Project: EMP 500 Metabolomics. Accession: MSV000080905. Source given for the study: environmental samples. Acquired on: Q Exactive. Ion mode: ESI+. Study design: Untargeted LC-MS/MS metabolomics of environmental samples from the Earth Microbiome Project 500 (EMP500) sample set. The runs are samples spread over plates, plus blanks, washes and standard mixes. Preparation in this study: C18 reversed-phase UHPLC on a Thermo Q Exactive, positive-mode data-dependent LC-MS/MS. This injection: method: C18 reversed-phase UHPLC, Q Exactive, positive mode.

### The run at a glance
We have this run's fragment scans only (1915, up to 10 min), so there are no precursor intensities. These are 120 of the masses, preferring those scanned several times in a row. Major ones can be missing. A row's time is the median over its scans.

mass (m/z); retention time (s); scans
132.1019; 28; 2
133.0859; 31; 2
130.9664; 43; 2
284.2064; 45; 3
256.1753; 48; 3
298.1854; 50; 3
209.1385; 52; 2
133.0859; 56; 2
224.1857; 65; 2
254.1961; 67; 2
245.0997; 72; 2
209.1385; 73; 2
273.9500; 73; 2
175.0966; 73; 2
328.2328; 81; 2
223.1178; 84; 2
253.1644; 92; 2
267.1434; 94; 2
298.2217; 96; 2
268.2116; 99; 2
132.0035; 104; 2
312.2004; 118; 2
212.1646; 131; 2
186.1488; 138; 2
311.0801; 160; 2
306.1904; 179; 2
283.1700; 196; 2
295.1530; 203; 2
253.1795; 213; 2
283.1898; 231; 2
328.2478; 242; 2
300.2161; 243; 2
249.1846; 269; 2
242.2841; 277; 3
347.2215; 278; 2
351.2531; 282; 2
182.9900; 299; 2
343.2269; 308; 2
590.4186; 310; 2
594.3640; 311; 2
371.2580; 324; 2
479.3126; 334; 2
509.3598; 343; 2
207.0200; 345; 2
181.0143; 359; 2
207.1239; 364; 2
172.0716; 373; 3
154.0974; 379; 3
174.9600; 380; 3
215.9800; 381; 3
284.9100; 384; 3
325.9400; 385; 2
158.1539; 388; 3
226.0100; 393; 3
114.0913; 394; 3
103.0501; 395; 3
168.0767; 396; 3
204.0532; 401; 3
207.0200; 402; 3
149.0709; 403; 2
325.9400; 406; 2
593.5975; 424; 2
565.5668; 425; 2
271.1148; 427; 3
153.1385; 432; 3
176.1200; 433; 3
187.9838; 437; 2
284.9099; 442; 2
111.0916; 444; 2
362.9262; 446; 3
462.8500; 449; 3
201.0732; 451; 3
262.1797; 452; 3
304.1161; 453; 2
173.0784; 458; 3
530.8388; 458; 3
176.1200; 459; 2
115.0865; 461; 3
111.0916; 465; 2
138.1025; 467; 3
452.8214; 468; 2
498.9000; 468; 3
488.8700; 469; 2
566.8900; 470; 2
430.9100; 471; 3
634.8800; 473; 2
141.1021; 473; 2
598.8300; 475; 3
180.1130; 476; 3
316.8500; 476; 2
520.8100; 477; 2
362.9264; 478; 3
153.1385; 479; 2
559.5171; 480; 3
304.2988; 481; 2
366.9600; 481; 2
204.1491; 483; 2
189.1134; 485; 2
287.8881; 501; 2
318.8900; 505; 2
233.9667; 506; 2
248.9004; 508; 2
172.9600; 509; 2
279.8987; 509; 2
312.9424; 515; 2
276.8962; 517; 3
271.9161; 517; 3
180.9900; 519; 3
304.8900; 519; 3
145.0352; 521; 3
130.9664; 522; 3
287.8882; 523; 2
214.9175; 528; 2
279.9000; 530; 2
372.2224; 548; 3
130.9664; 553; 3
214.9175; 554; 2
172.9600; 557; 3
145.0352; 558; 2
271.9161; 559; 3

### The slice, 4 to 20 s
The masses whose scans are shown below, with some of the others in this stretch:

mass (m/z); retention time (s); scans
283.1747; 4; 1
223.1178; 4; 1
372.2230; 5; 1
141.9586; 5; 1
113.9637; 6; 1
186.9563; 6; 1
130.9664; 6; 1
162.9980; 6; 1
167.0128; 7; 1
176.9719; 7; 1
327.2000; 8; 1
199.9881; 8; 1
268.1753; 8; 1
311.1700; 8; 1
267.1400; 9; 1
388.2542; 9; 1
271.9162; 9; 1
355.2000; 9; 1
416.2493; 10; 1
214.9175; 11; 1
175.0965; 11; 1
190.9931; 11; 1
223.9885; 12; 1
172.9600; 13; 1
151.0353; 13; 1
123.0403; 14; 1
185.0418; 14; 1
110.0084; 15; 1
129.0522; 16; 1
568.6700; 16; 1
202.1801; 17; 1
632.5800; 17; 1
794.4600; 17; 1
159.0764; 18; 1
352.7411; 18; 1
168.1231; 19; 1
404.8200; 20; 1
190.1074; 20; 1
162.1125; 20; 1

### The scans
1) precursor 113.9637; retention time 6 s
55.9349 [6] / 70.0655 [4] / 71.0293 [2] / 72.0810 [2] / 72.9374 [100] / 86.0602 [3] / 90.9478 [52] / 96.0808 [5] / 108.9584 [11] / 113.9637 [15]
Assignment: Probably not a sample metabolite as such: iron adduct ion, FeC2H4NO+. Confidence 0.97.

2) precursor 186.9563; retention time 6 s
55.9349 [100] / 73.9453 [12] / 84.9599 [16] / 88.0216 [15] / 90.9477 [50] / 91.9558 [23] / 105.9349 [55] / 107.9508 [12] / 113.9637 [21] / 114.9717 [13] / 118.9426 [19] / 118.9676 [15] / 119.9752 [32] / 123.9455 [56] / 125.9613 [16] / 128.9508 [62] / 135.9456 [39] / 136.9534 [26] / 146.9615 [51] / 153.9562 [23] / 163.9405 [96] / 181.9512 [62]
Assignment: Likely inorganic or metal-containing ion. Confidence 0.80.

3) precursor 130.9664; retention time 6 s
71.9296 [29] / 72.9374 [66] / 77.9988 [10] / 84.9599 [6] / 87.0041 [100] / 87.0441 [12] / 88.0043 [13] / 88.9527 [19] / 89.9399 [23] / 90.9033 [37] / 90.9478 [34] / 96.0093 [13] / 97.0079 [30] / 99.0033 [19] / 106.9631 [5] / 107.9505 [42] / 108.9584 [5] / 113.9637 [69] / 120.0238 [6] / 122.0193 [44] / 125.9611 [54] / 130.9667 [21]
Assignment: Probably not a sample metabolite as such: iron adduct ion, FeC2H5NO2+. Confidence 0.97.

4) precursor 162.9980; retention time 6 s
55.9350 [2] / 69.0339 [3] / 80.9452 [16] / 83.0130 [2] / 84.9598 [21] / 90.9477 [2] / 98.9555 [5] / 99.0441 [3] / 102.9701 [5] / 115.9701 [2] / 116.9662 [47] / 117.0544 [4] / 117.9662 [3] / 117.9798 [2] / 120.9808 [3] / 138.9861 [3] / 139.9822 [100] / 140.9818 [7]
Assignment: Likely inorganic or metal-containing ion. This scan alone may not settle the call. Confidence 0.78.

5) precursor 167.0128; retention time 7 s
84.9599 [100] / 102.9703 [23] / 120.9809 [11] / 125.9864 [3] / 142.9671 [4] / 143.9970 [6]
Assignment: Likely inorganic or metal-containing ion. Confidence 0.80.

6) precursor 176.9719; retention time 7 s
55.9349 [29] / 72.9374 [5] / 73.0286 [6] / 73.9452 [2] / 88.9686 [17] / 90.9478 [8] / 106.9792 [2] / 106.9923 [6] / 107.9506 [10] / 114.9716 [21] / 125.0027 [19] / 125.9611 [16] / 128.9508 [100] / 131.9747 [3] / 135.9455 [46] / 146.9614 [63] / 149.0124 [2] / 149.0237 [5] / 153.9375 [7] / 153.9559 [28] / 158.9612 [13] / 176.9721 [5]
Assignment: Likely inorganic or metal-containing ion. Confidence 0.80.

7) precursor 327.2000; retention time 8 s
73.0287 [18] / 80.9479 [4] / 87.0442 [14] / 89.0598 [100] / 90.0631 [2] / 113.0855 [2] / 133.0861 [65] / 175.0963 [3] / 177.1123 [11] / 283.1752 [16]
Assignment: [M+H]+ of C14H30O8, probably heptaethylene glycol, OCCOCCOCCOCCOCCOCCOCCO. Confidence 0.74. Class: Organooxygen compounds.
Structure candidates for C14H30O8 [M+H]+, most likely first: heptaethylene glycol, OCCOCCOCCOCCOCCOCCOCCO 74%; none of these 26%
Annotated peaks: 73.0287 C3H5O2+; 87.0442 C4H7O2+; 89.0598 C4H9O2+ (piece *CCOCCO); 133.0861 C6H13O3+ (piece *CCOCCOCCO); 177.1123 C8H17O4+ (piece *CCOCCOCCOCCO); 283.1752 C12H27O7+ (C2H4O lost)

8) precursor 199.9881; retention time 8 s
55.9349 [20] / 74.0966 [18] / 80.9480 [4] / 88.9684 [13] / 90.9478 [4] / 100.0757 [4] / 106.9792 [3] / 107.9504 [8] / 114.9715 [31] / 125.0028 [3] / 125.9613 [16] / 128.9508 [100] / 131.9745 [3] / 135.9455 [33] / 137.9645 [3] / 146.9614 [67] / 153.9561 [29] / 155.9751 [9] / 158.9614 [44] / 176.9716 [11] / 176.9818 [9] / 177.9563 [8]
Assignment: Likely inorganic or metal-containing ion. Confidence 0.80.

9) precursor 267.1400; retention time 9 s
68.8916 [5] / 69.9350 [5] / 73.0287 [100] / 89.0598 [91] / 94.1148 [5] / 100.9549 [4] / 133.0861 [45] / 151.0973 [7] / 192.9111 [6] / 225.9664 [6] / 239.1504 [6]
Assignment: Low-mass fragments fit 89.0598 C4H9O2+, 73.0287 C3H5O2+. Commonly read as 89.0598 (polyethylene glycol unit), though other structures fit.

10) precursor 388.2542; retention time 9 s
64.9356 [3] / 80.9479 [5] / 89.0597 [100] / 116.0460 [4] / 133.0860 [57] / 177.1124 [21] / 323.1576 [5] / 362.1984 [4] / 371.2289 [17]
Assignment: [M+NH4]+ of C16H34O9, probably Octaethylene glycol, OCCOCCOCCOCCOCCOCCOCCOCCO. Confidence 0.89. Class: Organooxygen compounds.
Structure candidates for C16H34O9 [M+NH4]+, most likely first: Octaethylene glycol, OCCOCCOCCOCCOCCOCCOCCOCCO 89%; none of these 11%
Annotated peaks: 89.0597 C4H9O2+ (piece *CCOCCO); 133.0860 C6H13O3+ (piece *CCOCCOCCO); 177.1124 C8H17O4+ (piece *CCOCCOCCOCCO); 371.2289 C16H35O9+ (NH3 lost)

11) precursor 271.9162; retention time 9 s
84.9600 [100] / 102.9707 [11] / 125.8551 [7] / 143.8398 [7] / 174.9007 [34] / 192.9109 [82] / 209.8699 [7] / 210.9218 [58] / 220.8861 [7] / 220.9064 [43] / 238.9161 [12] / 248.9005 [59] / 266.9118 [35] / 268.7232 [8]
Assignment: Likely inorganic or metal-containing ion. Confidence 0.80.

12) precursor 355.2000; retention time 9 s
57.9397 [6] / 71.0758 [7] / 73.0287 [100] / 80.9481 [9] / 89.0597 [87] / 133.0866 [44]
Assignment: Low-mass fragments fit 133.0866 C6H13O3+, 89.0597 C4H9O2+, 73.0287 C3H5O2+. Commonly read as 133.0866 (polyethylene glycol unit), 89.0597 (polyethylene glycol unit), though other structures fit.

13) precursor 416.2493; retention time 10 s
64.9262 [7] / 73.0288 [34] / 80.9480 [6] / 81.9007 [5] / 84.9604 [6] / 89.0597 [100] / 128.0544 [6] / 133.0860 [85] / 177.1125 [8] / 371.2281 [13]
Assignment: Ion C17H38NO10+, likely [M+NH4]+ of C17H34O10; structure open. Confidence 0.89. Class: Carboxylic acids and derivatives.
Structure candidates for C17H34O10 [M+NH4]+, most likely first: O=COCCOCCOCCOCCOCCOCCOCCOCCO (in silico) 21%; none of these 79%
Annotated peaks: 73.0288 C3H5O2+; 89.0597 C4H9O2+; 133.0860 C6H13O3+; 177.1125 C8H17O4+; 371.2281 C16H35O9+ (CH3NO lost)

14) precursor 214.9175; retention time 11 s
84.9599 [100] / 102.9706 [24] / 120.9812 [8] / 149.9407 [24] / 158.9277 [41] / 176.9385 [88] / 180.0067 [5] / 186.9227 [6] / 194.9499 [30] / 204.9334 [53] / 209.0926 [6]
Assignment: Likely inorganic or metal-containing ion. Confidence 0.80.

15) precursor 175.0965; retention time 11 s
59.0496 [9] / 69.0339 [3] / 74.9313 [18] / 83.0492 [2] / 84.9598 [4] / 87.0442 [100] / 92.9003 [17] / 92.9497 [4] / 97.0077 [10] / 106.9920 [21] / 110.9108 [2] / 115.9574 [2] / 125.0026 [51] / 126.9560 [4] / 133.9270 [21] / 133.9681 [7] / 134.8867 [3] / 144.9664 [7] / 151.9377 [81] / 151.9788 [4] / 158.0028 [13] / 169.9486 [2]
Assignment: The ion is C8H15O4+. This scan alone may not settle the call. Some main peaks are unassigned, so the spectrum may be mixed.

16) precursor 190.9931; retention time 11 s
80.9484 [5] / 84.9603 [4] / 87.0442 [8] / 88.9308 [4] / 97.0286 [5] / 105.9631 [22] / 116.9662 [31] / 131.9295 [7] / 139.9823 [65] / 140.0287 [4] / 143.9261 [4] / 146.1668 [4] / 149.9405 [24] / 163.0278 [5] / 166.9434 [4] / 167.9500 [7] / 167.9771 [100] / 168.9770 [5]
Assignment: Likely inorganic or metal-containing ion. Confidence 0.80.

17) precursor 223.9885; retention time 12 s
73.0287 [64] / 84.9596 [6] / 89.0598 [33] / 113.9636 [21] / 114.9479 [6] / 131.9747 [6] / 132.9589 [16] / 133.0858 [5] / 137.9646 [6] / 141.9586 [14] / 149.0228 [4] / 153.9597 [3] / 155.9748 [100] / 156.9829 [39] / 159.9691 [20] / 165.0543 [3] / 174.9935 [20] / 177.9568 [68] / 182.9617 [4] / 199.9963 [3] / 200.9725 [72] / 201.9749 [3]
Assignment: Likely inorganic or metal-containing ion. Confidence 0.80.

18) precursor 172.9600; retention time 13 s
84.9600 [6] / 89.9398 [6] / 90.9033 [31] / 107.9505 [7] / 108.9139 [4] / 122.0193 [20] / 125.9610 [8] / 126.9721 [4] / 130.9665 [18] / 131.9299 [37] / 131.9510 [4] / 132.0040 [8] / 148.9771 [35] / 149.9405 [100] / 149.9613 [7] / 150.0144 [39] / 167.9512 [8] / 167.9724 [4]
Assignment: Likely inorganic or metal-containing ion. Confidence 0.80.

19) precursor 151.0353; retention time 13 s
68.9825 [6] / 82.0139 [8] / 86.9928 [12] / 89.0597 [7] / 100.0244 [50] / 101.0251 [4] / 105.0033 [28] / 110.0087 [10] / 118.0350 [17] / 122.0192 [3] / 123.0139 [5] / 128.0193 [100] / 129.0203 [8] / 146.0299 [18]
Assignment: Probably not a sample metabolite as such: magnesium adduct ion, MgC5H7N2O2+. Confidence 0.79.

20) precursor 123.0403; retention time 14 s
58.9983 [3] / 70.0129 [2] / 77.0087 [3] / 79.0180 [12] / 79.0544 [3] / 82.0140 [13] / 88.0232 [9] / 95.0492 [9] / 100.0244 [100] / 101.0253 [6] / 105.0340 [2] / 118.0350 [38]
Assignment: Probably not a sample metabolite as such: magnesium adduct ion, MgC4H7N2O+. Confidence 0.92.

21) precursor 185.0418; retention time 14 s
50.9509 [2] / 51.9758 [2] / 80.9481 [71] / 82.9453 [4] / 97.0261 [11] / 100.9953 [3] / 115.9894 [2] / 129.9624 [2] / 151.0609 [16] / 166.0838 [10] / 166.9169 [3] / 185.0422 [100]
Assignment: Tentative composition C6H10NaO5+. This scan alone may not settle the call.

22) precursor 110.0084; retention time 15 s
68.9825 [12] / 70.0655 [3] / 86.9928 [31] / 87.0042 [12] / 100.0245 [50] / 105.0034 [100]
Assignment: Probably not a sample metabolite as such: magnesium adduct ion, MgC3H4NO2+. Confidence 0.96.

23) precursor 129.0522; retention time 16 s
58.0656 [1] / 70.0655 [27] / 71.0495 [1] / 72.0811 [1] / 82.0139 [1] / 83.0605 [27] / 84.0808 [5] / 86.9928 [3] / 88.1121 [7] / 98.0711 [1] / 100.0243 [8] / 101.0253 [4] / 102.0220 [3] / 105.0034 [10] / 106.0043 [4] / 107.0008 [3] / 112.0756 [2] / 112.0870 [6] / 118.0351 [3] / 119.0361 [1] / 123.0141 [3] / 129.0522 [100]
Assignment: Probably not a sample metabolite as such: magnesium adduct ion, MgC6H10Na+. Confidence 0.69.

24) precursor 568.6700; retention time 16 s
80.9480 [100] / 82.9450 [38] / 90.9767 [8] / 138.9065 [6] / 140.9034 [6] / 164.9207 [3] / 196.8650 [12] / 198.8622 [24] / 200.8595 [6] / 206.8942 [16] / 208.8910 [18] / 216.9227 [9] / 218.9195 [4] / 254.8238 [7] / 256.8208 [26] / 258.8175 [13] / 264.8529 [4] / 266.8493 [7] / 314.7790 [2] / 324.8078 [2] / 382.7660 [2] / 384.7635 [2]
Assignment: Likely inorganic or metal-containing ion. Confidence 0.80.

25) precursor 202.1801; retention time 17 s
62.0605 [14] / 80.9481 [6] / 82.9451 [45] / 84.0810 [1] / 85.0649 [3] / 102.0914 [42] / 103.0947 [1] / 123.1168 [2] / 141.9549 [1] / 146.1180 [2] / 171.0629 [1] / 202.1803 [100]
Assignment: [M+H]+ of C11H23NO2, probably 4-Hydroxy-1-(2-hydroxyethyl)-2,2,6,6-tetramethylpiperidine, CC1(C)CC(O)CC(C)(C)N1CCO. Confidence 0.72. Class: Piperidines.
Structure candidates for C11H23NO2 [M+H]+, most likely first: 4-Hydroxy-1-(2-hydroxyethyl)-2,2,6,6-tetramethylpiperidine, CC1(C)CC(O)CC(C)(C)N1CCO 72%; 1-(2-hydroxyethyl)-2,2,5,6-tetramethylpiperidin-4-ol, CC1C(O)CC(C)(C)N(CCO)C1C 4%; 1-(2-hydroxyethyl)-2,2,5,5-tetramethylpiperidin-4-ol, CC1(C)CN(CCO)C(C)(C)CC1O 4%; none of these 20%
Annotated peaks: 62.0605 C2H8NO+; 85.0649 C5H9O+; 102.0914 C5H12NO+; 123.1168 C9H15+; 202.1803 C11H24NO2+ precursor

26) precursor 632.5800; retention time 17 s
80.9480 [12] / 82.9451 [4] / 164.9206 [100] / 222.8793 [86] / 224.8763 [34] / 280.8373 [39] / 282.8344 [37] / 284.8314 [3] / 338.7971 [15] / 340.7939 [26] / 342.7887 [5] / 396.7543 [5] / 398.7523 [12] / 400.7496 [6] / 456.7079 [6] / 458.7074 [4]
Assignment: Likely inorganic or metal-containing ion. Confidence 0.65.

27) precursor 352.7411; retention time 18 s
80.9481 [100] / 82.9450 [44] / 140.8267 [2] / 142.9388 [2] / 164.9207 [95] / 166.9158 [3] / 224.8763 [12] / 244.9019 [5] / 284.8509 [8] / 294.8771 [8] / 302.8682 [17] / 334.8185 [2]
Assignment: Likely inorganic or metal-containing ion. Confidence 0.80.

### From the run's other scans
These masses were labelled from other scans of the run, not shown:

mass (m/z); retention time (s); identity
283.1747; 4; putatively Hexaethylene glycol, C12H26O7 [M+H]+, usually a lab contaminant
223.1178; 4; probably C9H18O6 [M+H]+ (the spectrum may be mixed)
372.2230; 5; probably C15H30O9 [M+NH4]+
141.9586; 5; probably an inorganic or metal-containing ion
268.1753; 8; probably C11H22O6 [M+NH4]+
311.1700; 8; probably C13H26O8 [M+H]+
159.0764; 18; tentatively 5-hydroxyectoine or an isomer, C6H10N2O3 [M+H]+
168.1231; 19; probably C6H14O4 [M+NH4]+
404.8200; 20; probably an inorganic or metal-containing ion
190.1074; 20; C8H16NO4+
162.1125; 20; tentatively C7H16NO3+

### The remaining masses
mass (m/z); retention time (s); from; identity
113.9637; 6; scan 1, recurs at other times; probably an iron adduct ion (perhaps background, or a peak's tail)
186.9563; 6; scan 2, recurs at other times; probably an inorganic or metal-containing ion (perhaps background, or a peak's tail)
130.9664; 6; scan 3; probably an iron adduct ion
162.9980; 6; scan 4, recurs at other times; probably an inorganic or metal-containing ion (perhaps background, or a peak's tail)
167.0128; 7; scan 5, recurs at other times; probably an inorganic or metal-containing ion (perhaps background, or a peak's tail)
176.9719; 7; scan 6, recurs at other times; probably an inorganic or metal-containing ion (perhaps background, or a peak's tail)
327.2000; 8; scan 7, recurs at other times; likely heptaethylene glycol, C14H30O8 [M+H]+, usually a lab contaminant (perhaps background, or a peak's tail)
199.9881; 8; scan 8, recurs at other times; probably an inorganic or metal-containing ion (perhaps background, or a peak's tail)
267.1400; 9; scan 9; not assigned
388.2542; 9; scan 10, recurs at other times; likely Octaethylene glycol, C16H34O9 [M+NH4]+, usually a lab contaminant (perhaps background, or a peak's tail)
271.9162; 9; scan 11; probably an inorganic or metal-containing ion
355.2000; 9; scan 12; not assigned
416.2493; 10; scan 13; probably C17H34O10 [M+NH4]+
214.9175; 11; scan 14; probably an inorganic or metal-containing ion
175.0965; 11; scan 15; probably C8H15O4+ (the spectrum may be mixed)
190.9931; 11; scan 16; probably an inorganic or metal-containing ion
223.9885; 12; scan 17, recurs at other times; probably an inorganic or metal-containing ion (perhaps background, or a peak's tail)
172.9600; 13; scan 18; probably an inorganic or metal-containing ion
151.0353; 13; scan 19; probably a magnesium adduct ion
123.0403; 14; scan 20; probably a magnesium adduct ion
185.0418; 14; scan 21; tentatively C6H10NaO5+
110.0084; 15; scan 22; probably a magnesium adduct ion
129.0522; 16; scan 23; probably a magnesium adduct ion
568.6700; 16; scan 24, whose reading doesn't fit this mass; not assigned
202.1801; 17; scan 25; likely 4-Hydroxy-1-(2-hydroxyethyl)-2,2,6,6-tetramethylpiperidine, C11H23NO2 [M+H]+, usually a lab contaminant
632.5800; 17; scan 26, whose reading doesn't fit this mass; not assigned
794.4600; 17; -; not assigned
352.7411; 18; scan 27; probably an inorganic or metal-containing ion